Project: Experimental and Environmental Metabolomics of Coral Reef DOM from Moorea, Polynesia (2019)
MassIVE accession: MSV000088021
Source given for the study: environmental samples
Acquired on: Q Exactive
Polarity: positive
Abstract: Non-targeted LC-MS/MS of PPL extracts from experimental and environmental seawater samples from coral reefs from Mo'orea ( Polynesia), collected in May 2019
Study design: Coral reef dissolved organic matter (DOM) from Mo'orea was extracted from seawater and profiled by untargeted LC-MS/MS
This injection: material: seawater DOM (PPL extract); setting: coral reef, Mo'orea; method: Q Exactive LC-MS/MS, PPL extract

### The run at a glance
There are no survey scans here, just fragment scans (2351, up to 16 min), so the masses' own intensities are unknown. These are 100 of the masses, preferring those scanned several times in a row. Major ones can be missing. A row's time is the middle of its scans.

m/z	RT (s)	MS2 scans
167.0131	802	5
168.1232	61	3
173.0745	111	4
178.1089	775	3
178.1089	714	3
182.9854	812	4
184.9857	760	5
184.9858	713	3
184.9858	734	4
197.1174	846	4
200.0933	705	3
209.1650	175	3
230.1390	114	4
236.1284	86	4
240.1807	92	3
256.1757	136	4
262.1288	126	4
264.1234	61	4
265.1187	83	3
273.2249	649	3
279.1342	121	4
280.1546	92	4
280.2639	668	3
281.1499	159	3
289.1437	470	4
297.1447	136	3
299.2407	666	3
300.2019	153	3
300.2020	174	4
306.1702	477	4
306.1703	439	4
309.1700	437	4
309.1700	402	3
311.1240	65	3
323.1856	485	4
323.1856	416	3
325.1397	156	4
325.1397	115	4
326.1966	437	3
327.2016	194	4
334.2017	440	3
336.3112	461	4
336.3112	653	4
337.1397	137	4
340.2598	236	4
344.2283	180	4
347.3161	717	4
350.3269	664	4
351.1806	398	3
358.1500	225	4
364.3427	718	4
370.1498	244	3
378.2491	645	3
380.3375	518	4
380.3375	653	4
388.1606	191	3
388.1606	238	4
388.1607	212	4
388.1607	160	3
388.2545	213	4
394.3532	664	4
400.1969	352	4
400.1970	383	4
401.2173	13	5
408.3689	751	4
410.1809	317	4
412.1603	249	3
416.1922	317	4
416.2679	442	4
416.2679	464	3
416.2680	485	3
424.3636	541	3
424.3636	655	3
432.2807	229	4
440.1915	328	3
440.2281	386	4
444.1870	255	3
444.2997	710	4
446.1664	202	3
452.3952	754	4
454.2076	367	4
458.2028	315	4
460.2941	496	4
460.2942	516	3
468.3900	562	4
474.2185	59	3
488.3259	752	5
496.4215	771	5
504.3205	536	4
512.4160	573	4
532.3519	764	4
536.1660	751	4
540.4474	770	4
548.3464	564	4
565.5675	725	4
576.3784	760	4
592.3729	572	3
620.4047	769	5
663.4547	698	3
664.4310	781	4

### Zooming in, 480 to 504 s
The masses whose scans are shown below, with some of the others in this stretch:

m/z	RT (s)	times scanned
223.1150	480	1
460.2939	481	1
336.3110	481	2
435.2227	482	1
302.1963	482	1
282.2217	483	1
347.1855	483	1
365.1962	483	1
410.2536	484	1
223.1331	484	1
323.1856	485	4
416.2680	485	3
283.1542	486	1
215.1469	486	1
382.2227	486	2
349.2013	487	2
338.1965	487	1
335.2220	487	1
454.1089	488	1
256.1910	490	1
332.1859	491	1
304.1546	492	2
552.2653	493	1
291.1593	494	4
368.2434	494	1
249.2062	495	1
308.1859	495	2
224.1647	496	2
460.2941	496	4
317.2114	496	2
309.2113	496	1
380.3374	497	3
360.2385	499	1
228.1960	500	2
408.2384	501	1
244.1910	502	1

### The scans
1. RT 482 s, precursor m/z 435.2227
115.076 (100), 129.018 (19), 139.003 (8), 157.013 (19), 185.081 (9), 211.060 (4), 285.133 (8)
Likely formula C20H34O10 ([M+H]+, ion C20H35O10+). (p = 0.94). Class: Carboxylic acids and derivatives.
Peak formulas, by exact mass: 115.076 C6H11O2+; 129.018 C5H5O4+; 157.013 C6H5O5+; 185.081 C9H13O4+; 285.133 C14H21O6+ loss of C6H14O4

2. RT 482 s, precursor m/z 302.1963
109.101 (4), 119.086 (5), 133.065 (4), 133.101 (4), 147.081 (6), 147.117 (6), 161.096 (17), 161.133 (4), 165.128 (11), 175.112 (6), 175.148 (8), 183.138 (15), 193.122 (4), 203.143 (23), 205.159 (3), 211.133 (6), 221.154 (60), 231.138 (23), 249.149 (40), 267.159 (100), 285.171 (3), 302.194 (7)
Ion formula C15H28NO5+; adduct and structure open. (p = 1.00).
Peak formulas, by exact mass: 109.101 C8H13+ loss of C7H15NO5; 119.086 C9H11+; 133.065 C9H9O+; 133.101 C10H13+; 147.081 C10H11O+; 147.117 C11H15+; 161.096 C11H13O+; 161.133 C12H17+; 165.128 C11H17O+ loss of C4H11NO4; 175.112 C12H15O+; 175.148 C13H19+; 183.138 C11H19O2+ loss of C4H9NO3; 193.122 C12H17O2+; 203.143 C14H19O+; 211.133 C12H19O3+ loss of C3H9NO2; 221.154 C14H21O2+; 231.138 C15H19O2+; 249.149 C15H21O3+ loss of 2 H2O + NH3; 267.159 C15H23O4+ loss of H2O + NH3; 302.194 precursor

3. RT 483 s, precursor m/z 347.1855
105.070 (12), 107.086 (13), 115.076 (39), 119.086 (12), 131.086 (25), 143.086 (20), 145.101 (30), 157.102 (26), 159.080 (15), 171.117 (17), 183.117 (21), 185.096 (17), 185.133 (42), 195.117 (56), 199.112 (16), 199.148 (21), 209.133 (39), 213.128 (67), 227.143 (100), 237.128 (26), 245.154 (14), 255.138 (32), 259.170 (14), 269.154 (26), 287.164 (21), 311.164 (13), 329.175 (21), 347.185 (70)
Ion formula C20H27O5+; adduct and structure open. (p = 1.00).
Peak formulas, by exact mass: 105.070 C8H9+; 107.086 C8H11+; 115.076 C6H11O2+; 119.086 C9H11+; 131.086 C10H11+; 143.086 C11H11+; 145.101 C11H13+; 157.102 C12H13+ loss of C8H14O5; 159.080 C11H11O+ loss of C9H16O4; 171.117 C13H15+ loss of C7H12O5; 183.117 C14H15+ loss of C6H12O5; 185.096 C13H13O+ loss of C7H14O4; 185.133 C14H17+ loss of C6H10O5; 195.117 C15H15+ loss of C5H12O5; 199.112 C14H15O+ loss of C6H12O4; 199.148 C15H19+ loss of C5H8O5; 209.133 C16H17+ loss of C4H10O5; 213.128 C15H17O+ loss of C5H10O4; 227.143 C16H19O+ loss of C4H8O4; 237.128 C17H17O+; 245.154 C16H21O2+ loss of C4H6O3; 255.138 C17H19O2+ loss of C3H8O3; 259.170 C17H23O2+ loss of C3H4O3; 269.154 C18H21O2+ loss of C2H6O3; 287.164 C18H23O3+ loss of C2H4O2; 311.164 C20H23O3+ loss of 2 H2O; 329.175 C20H25O4+ loss of H2O; 347.185 precursor

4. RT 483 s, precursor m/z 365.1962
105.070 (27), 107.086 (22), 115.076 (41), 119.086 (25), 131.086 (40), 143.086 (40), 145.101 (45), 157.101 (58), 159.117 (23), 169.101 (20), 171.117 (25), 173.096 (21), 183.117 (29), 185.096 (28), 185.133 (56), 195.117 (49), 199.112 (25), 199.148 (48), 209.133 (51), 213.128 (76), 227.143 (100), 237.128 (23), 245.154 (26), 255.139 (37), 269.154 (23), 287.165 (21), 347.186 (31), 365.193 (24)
Likely formula C20H28O6 ([M+H]+, ion C20H29O6+). (p = 0.89).
Peak formulas, by exact mass: 105.070 C8H9+; 107.086 C8H11+; 115.076 C6H11O2+; 119.086 C9H11+; 131.086 C10H11+; 143.086 C11H11+; 145.101 C11H13+; 157.101 C12H13+; 159.117 C12H15+; 169.101 C13H13+ loss of C7H16O6; 171.117 C13H15+ loss of C7H14O6; 173.096 C12H13O+ loss of C8H16O5; 183.117 C14H15+ loss of C6H14O6; 185.096 C13H13O+ loss of C7H16O5; 185.133 C14H17+ loss of C6H12O6; 195.117 C15H15+; 199.112 C14H15O+ loss of C6H14O5; 199.148 C15H19+ loss of C5H10O6; 213.128 C15H17O+ loss of C5H12O5; 227.143 C16H19O+ loss of C4H10O5; 237.128 C17H17O+; 245.154 C16H21O2+ loss of C4H8O4; 255.139 C17H19O2+; 269.154 C18H21O2+; 287.165 C18H23O3+ loss of C2H6O3; 347.186 C20H27O5+ loss of H2O; 365.193 precursor

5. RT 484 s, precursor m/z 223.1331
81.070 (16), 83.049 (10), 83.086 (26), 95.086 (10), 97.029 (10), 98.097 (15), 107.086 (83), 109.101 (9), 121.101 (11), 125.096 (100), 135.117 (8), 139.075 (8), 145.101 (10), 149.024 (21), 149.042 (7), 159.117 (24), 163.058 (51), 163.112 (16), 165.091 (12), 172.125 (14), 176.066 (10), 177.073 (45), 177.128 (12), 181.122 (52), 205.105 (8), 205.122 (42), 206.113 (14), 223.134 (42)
Ion formula C13H19O3+; adduct and structure open. (p = 0.99).
Peak formulas, by exact mass: 81.070 C6H9+ loss of C7H10O3; 83.049 C5H7O+ loss of C8H12O2; 83.086 C6H11+ loss of C7H8O3; 95.086 C7H11+ loss of C6H8O3; 97.029 C5H5O2+ loss of C8H14O; 107.086 C8H11+ loss of C5H8O3; 109.101 C8H13+ loss of C5H6O3; 121.101 C9H13+ loss of C4H6O3; 125.096 C8H13O+ loss of C5H6O2; 135.117 C10H15+ loss of C3H4O3; 139.075 C8H11O2+ loss of C5H8O; 145.101 C11H13+ loss of C2H6O3; 159.117 C12H15+ loss of CH2O2 + H2O; 163.112 C11H15O+ loss of C2H4O2; 165.091 C10H13O2+ loss of C3H6O; 177.128 C12H17O+ loss of CH2O2; 181.122 C11H17O2+ loss of C2H2O; 205.122 C13H17O2+ loss of H2O; 223.134 precursor

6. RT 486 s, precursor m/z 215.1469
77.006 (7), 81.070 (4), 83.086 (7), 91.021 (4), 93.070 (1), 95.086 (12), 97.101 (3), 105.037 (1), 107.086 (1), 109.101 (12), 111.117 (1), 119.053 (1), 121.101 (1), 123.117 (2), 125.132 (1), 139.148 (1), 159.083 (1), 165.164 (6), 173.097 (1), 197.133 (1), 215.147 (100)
Likely formula C12H22OS ([M+H]+, ion C12H23OS+). (p = 0.92).
Peak formulas, by exact mass: 77.006 C2H5OS+ loss of C10H18; 81.070 C6H9+ loss of C6H14OS; 83.086 C6H11+ loss of C6H12OS; 91.021 C3H7OS+ loss of C9H16; 93.070 C7H9+; 95.086 C7H11+ loss of C5H12OS; 97.101 C7H13+ loss of C5H10OS; 105.037 C4H9OS+ loss of C8H14; 107.086 C8H11+; 109.101 C8H13+ loss of C4H10OS; 111.117 C8H15+ loss of C4H8OS; 119.053 C5H11OS+ loss of C7H12; 121.101 C9H13+; 123.117 C9H15+ loss of C3H8OS; 125.132 C9H17+ loss of C3H6OS; 139.148 C10H19+ loss of C2H4OS; 165.164 C12H21+ loss of H2OS; 215.147 precursor

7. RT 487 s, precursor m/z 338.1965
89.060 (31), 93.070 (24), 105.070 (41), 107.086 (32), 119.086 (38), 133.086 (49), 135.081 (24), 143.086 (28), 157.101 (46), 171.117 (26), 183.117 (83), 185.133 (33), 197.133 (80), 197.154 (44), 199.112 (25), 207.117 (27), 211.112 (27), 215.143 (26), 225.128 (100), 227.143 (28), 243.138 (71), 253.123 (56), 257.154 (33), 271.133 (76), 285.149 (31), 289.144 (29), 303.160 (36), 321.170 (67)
Likely formula C18H24O5 ([M+NH4]+, ion C18H28NO5+). (p = 1.00).
Peak formulas, by exact mass: 93.070 C7H9+; 105.070 C8H9+; 107.086 C8H11+; 119.086 C9H11+; 135.081 C9H11O+; 143.086 C11H11+ loss of C7H17NO5; 157.101 C12H13+ loss of C6H15NO5; 171.117 C13H15+ loss of C5H13NO5; 183.117 C14H15+; 185.133 C14H17+ loss of C4H11NO5; 197.133 C15H17+; 197.154 C12H21O2+ loss of C6H7NO3; 207.117 C16H15+; 211.112 C15H15O+; 215.143 C15H19O+ loss of C3H9NO4; 225.128 C16H17O+; 227.143 C16H19O+; 243.138 C16H19O2+; 253.123 C17H17O2+; 257.154 C17H21O2+; 271.133 C17H19O3+; 285.149 C18H21O3+ loss of 2 H2O + NH3; 289.144 C17H21O4+; 303.160 C18H23O4+ loss of H2O + NH3; 321.170 C18H25O5+ loss of NH3

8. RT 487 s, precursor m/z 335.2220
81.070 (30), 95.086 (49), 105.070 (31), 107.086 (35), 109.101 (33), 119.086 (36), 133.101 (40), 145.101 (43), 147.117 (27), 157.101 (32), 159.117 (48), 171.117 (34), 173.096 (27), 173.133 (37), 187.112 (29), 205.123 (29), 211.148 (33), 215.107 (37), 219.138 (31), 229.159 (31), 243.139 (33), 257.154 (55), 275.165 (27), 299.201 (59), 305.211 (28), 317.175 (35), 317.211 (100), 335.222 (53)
Ion formula probably C20H31O4+. (p = 0.80).
Peak formulas, by exact mass: 81.070 C6H9+; 95.086 C7H11+; 105.070 C8H9+; 107.086 C8H11+; 109.101 C8H13+; 119.086 C9H11+; 133.101 C10H13+; 145.101 C11H13+ loss of C9H18O4; 147.117 C11H15+ loss of C9H16O4; 157.101 C12H13+ loss of C8H18O4; 159.117 C12H15+ loss of C8H16O4; 171.117 C13H15+ loss of C7H16O4; 173.096 C12H13O+ loss of C8H18O3; 173.133 C13H17+ loss of C7H14O4; 187.112 C13H15O+ loss of C7H16O3; 205.123 C13H17O2+ loss of C7H14O2; 219.138 C14H19O2+ loss of C6H12O2; 229.159 C16H21O+ loss of C4H10O3; 257.154 C17H21O2+; 275.165 C17H23O3+ loss of C3H8O; 299.201 C20H27O2+ loss of 2 H2O; 305.211 C19H29O3+ loss of CH2O; 317.211 C20H29O3+ loss of H2O; 335.222 precursor

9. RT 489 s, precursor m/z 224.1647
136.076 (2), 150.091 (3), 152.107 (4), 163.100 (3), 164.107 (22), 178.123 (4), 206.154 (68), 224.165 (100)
Ion formula C13H22NO2+; adduct and structure open. (p = 1.00).
Peak formulas, by exact mass: 150.091 C9H12NO+ loss of C4H10O; 152.107 C9H14NO+ loss of C4H8O; 164.107 C10H14NO+ loss of C3H8O; 178.123 C11H16NO+ loss of C2H6O; 206.154 C13H20NO+ loss of H2O; 224.165 precursor

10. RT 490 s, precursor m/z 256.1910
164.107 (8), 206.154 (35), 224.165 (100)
Likely formula C14H25NO3 ([M+H]+, ion C14H26NO3+). (p = 0.96).
Peak formulas, by exact mass: 206.154 C13H20NO+; 224.165 C13H22NO2+ loss of CH4O

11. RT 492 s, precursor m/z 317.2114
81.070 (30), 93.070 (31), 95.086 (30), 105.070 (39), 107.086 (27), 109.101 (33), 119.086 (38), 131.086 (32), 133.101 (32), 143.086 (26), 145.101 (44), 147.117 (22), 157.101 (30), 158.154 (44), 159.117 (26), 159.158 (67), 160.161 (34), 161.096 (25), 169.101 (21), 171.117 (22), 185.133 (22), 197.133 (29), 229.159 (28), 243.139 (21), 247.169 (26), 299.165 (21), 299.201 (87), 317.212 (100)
Ion formula C20H29O3+; adduct and structure open. (p = 0.99).
Peak formulas, by exact mass: 81.070 C6H9+; 93.070 C7H9+; 95.086 C7H11+; 105.070 C8H9+; 107.086 C8H11+; 109.101 C8H13+; 119.086 C9H11+ loss of C11H18O3; 131.086 C10H11+ loss of C10H18O3; 133.101 C10H13+ loss of C10H16O3; 143.086 C11H11+ loss of C9H18O3; 145.101 C11H13+ loss of C9H16O3; 147.117 C11H15+ loss of C9H14O3; 157.101 C12H13+ loss of C8H16O3; 159.117 C12H15+ loss of C8H14O3; 161.096 C11H13O+ loss of C9H16O2; 169.101 C13H13+ loss of C7H16O3; 171.117 C13H15+ loss of C7H14O3; 185.133 C14H17+ loss of C6H12O3; 197.133 C15H17+ loss of C5H12O3; 229.159 C16H21O+ loss of C4H8O2; 243.139 C16H19O2+ loss of C4H10O; 247.169 C16H23O2+ loss of C4H6O; 299.201 C20H27O2+ loss of H2O; 317.212 precursor

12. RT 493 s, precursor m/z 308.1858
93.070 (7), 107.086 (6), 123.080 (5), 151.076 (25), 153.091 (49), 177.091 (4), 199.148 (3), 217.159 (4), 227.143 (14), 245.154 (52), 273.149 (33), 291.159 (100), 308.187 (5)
Likely formula C17H22O4 ([M+NH4]+, ion C17H26NO4+). (p = 0.99).
Peak formulas, by exact mass: 93.070 C7H9+; 107.086 C8H11+; 123.080 C8H11O+ loss of C9H15NO3; 151.076 C9H11O2+ loss of C8H15NO2; 153.091 C9H13O2+ loss of C8H13NO2; 177.091 C11H13O2+ loss of C6H13NO2; 227.143 C16H19O+; 245.154 C16H21O2+ loss of CH5NO2; 273.149 C17H21O3+ loss of H2O + NH3; 291.159 C17H23O4+ loss of NH3; 308.187 precursor

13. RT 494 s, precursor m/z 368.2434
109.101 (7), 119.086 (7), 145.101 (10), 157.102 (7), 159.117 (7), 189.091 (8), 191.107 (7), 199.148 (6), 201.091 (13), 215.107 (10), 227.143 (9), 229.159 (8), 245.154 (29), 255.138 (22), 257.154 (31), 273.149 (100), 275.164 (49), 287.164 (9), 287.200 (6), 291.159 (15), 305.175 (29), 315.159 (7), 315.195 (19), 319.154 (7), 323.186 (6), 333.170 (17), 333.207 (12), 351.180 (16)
Likely formula C20H30O5 ([M+NH4]+, ion C20H34NO5+). (p = 0.95).
Peak formulas, by exact mass: 109.101 C8H13+; 119.086 C9H11+; 145.101 C11H13+; 157.102 C12H13+; 159.117 C12H15+; 189.091 C12H13O2+; 191.107 C12H15O2+ loss of C8H19NO3; 199.148 C15H19+; 201.091 C13H13O2+; 255.138 C17H19O2+; 257.154 C17H21O2+; 273.149 C17H21O3+; 275.164 C17H23O3+; 287.164 C18H23O3+; 287.200 C19H27O2+; 291.159 C17H23O4+; 305.175 C18H25O4+; 315.195 C20H27O3+ loss of 2 H2O + NH3; 323.186 C18H27O5+ loss of C2H7N; 333.207 C20H29O4+ loss of H2O + NH3

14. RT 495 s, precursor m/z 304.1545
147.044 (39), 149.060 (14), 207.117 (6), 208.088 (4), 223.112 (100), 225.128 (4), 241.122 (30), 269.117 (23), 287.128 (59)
Likely formula C17H18O4 ([M+NH4]+, ion C17H22NO4+). (p = 0.96).
Peak formulas, by exact mass: 147.044 C9H7O2+ loss of C8H15NO2; 149.060 C9H9O2+ loss of C8H13NO2; 207.117 C16H15+; 223.112 C16H15O+; 241.122 C16H17O2+ loss of CH5NO2; 269.117 C17H17O3+ loss of H2O + NH3; 287.128 C17H19O4+ loss of NH3

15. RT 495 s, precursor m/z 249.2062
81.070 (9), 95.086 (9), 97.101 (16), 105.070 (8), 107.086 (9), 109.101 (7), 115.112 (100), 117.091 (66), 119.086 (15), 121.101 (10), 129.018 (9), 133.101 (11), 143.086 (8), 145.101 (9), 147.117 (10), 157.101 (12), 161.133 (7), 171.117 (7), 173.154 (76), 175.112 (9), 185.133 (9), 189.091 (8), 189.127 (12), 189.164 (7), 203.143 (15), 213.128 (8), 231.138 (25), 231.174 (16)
Likely formula C13H28O4 ([M+H]+, ion C13H29O4+). (p = 0.97). Class: Organooxygen compounds.
Peak formulas, by exact mass: 81.070 C6H9+; 95.086 C7H11+; 97.101 C7H13+; 105.070 C8H9+; 107.086 C8H11+; 109.101 C8H13+; 115.112 C7H15O+ loss of C6H14O3; 117.091 C6H13O2+ loss of C7H16O2; 119.086 C9H11+; 121.101 C9H13+; 133.101 C10H13+; 147.117 C11H15+; 161.133 C12H17+; 173.154 C10H21O2+ loss of C3H8O2

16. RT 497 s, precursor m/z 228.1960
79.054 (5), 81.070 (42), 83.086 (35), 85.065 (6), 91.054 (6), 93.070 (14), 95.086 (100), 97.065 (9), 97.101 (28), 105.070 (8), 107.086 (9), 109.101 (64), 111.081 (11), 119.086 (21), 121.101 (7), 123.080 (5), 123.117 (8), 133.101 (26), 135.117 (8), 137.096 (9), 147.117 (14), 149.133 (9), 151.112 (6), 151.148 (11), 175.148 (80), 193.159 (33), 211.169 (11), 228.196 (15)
Ion formula C13H26NO2+; adduct and structure open. (p = 1.00). Class: Fatty Acyls.
Peak formulas, by exact mass: 79.054 C6H7+; 81.070 C6H9+ loss of C7H17NO2; 83.086 C6H11+ loss of C7H15NO2; 85.065 C5H9O+ loss of C8H17NO; 91.054 C7H7+; 93.070 C7H9+; 95.086 C7H11+ loss of C6H15NO2; 97.065 C6H9O+ loss of C7H17NO; 97.101 C7H13+ loss of C6H13NO2; 105.070 C8H9+; 107.086 C8H11+; 109.101 C8H13+ loss of C5H13NO2; 111.081 C7H11O+ loss of C6H15NO; 119.086 C9H11+; 121.101 C9H13+; 123.080 C8H11O+; 123.117 C9H15+ loss of C4H11NO2; 133.101 C10H13+; 135.117 C10H15+; 147.117 C11H15+; 149.133 C11H17+; 151.112 C10H15O+; 151.148 C11H19+ loss of C2H7NO2; 175.148 C13H19+ loss of 2 H2O + NH3; 193.159 C13H21O+ loss of H2O + NH3; 211.169 C13H23O2+ loss of NH3; 228.196 precursor

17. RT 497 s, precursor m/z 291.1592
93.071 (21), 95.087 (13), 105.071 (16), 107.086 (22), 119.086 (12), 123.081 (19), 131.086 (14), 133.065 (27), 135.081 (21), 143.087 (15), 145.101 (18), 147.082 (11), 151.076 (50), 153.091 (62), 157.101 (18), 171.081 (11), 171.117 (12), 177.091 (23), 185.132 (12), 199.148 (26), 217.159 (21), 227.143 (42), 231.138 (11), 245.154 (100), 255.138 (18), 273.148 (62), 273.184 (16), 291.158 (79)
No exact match. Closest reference: artemisinin, CC1CCC2C(C)C(=O)OC3OC4(C)CCC1C32OO4 ([M+H-H2O]+ 265.1434), shifted by +26.0157 (+C2H2). That gives C17H23O4+. Treat the relationship as a lead only.
Peak formulas, by exact mass: 107.086 C8H11+ loss of C9H12O4; 119.086 C9H11+ loss of C8H12O4; 123.081 C8H11O+ loss of C9H12O3; 131.086 C10H11+ loss of C7H12O4; 135.081 C9H11O+ loss of C8H12O3; 145.101 C11H13+ loss of C6H10O4; 151.076 C9H11O2+ loss of C8H12O2; 157.101 C12H13+ loss of C5H10O4; 171.117 C13H15+ loss of C4H8O4; 177.091 C11H13O2+ loss of C6H10O2; 185.132 C14H17+ loss of C3H6O4; 199.148 C15H19+ loss of C2H4O4; 217.159 C15H21O+ loss of C2H2O3; 227.143 C16H19O+ loss of CH2O2 + H2O; 231.138 C15H19O2+ loss of C2H4O2; 245.154 C16H21O2+ loss of CH2O2; 255.138 C17H19O2+ loss of 2 H2O; 273.148 C17H21O3+ loss of H2O; 291.158 precursor

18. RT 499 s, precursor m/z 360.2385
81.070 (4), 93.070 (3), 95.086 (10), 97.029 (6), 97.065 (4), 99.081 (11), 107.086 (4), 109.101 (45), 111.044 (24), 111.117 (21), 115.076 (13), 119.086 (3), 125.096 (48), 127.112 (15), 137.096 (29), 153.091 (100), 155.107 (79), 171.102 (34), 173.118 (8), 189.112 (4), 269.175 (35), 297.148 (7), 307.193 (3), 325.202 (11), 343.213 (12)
Ion formula C18H34NO6+; adduct and structure open. (p = 1.00).
Peak formulas, by exact mass: 81.070 C6H9+; 95.086 C7H11+; 97.029 C5H5O2+; 99.081 C6H11O+; 109.101 C8H13+; 111.044 C6H7O2+; 111.117 C8H15+; 115.076 C6H11O2+; 125.096 C8H13O+; 127.112 C8H15O+; 137.096 C9H13O+; 153.091 C9H13O2+; 155.107 C9H15O2+; 171.102 C9H15O3+ loss of C9H19NO3; 173.118 C9H17O3+ loss of C9H17NO3; 189.112 C9H17O4+ loss of C9H17NO2; 269.175 C15H25O4+ loss of C3H9NO2; 325.202 C18H29O5+ loss of H2O + NH3; 343.213 C18H31O6+ loss of NH3

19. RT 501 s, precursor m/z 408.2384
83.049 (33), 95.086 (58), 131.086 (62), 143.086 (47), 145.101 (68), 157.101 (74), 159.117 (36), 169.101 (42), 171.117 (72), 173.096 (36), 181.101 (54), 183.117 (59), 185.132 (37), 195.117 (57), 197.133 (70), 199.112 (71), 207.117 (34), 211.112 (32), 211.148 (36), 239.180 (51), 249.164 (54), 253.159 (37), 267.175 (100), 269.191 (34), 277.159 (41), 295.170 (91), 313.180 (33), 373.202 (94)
Likely formula C22H30O6 ([M+NH4]+, ion C22H34NO6+). (p = 1.00).
Peak formulas, by exact mass: 83.049 C5H7O+; 95.086 C7H11+; 131.086 C10H11+; 143.086 C11H11+; 145.101 C11H13+; 157.101 C12H13+; 159.117 C12H15+; 169.101 C13H13+; 171.117 C13H15+; 173.096 C12H13O+; 181.101 C14H13+; 183.117 C14H15+; 185.132 C14H17+; 195.117 C15H15+; 197.133 C15H17+; 199.112 C14H15O+; 207.117 C16H15+; 211.112 C15H15O+; 211.148 C16H19+ loss of C6H15NO6; 239.180 C18H23+ loss of C4H11NO6; 249.164 C19H21+; 267.175 C19H23O+; 269.191 C19H25O+ loss of C3H9NO5; 277.159 C20H21O+; 295.170 C20H23O2+; 313.180 C20H25O3+; 373.202 C22H29O5+ loss of H2O + NH3

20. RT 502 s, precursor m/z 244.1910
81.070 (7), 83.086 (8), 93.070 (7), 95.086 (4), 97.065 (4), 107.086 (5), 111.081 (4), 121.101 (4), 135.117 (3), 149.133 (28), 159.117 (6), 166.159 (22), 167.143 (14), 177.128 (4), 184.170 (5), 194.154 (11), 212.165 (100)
Likely formula C13H25NO3 ([M+H]+, ion C13H26NO3+). (p = 1.00). Class: Fatty Acyls.
Peak formulas, by exact mass: 81.070 C6H9+ loss of C7H17NO3; 83.086 C6H11+ loss of C7H15NO3; 93.070 C7H9+; 95.086 C7H11+ loss of C6H15NO3; 107.086 C8H11+; 121.101 C9H13+; 149.133 C11H17+; 159.117 C12H15+; 166.159 C11H20N+ loss of C2H6O3; 167.143 C11H19O+ loss of C2H7NO2; 177.128 C12H17O+; 184.170 C11H22NO+ loss of C2H4O2; 194.154 C12H20NO+; 212.165 C12H22NO2+ loss of CH4O

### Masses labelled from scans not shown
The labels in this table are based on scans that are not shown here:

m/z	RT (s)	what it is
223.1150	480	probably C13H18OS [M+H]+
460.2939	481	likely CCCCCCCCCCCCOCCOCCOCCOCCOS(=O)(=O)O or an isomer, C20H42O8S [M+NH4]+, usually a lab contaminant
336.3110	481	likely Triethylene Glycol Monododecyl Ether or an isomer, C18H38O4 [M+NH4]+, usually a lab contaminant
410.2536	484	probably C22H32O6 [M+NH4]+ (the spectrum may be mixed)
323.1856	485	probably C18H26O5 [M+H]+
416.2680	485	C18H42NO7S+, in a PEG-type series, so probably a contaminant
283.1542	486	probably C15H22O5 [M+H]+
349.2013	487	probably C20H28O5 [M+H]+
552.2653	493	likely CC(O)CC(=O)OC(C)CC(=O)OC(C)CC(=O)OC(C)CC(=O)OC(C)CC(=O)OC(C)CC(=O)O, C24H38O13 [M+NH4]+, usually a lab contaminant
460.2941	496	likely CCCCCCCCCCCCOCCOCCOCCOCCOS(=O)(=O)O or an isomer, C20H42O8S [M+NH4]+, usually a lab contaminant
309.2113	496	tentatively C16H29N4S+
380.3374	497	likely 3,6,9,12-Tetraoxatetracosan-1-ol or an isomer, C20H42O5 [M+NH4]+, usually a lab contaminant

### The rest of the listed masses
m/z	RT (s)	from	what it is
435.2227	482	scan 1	probably C20H34O10 [M+H]+
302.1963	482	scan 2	C15H28NO5+
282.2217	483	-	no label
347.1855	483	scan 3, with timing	probably [M+H-H2O]+ of the molecule that gives 365.1962 (C20H28O6)
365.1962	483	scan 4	probably C20H28O6 [M+H]+
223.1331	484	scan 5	C13H19O3+
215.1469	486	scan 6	probably C12H22OS [M+H]+
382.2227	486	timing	probably [M+NH4]+ of the molecule that gives 365.1962 (C20H28O6)
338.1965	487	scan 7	probably C18H24O5 [M+NH4]+
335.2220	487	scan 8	tentatively C20H31O4+
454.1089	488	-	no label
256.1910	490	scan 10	probably C14H25NO3 [M+H]+
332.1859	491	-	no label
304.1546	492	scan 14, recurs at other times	probably C17H18O4 [M+NH4]+ (perhaps background, or a peak's tail)
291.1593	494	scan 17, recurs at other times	C17H23O4+ (perhaps background, or a peak's tail)
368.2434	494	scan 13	probably C20H30O5 [M+NH4]+
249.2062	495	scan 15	probably C13H28O4 [M+H]+
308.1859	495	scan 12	probably C17H22O4 [M+NH4]+
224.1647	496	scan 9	C13H22NO2+
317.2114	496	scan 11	C20H29O3+
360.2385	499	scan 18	C18H34NO6+
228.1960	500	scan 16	C13H26NO2+
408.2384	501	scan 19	probably C22H30O6 [M+NH4]+
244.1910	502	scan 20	probably C13H25NO3 [M+H]+

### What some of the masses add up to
- At 483 s, 3 masses probably come from one molecule, C20H28O6: 365.1962 [M+H]+, 382.2227 [M+NH4]+ and 347.1855 [M+H-H2O]+.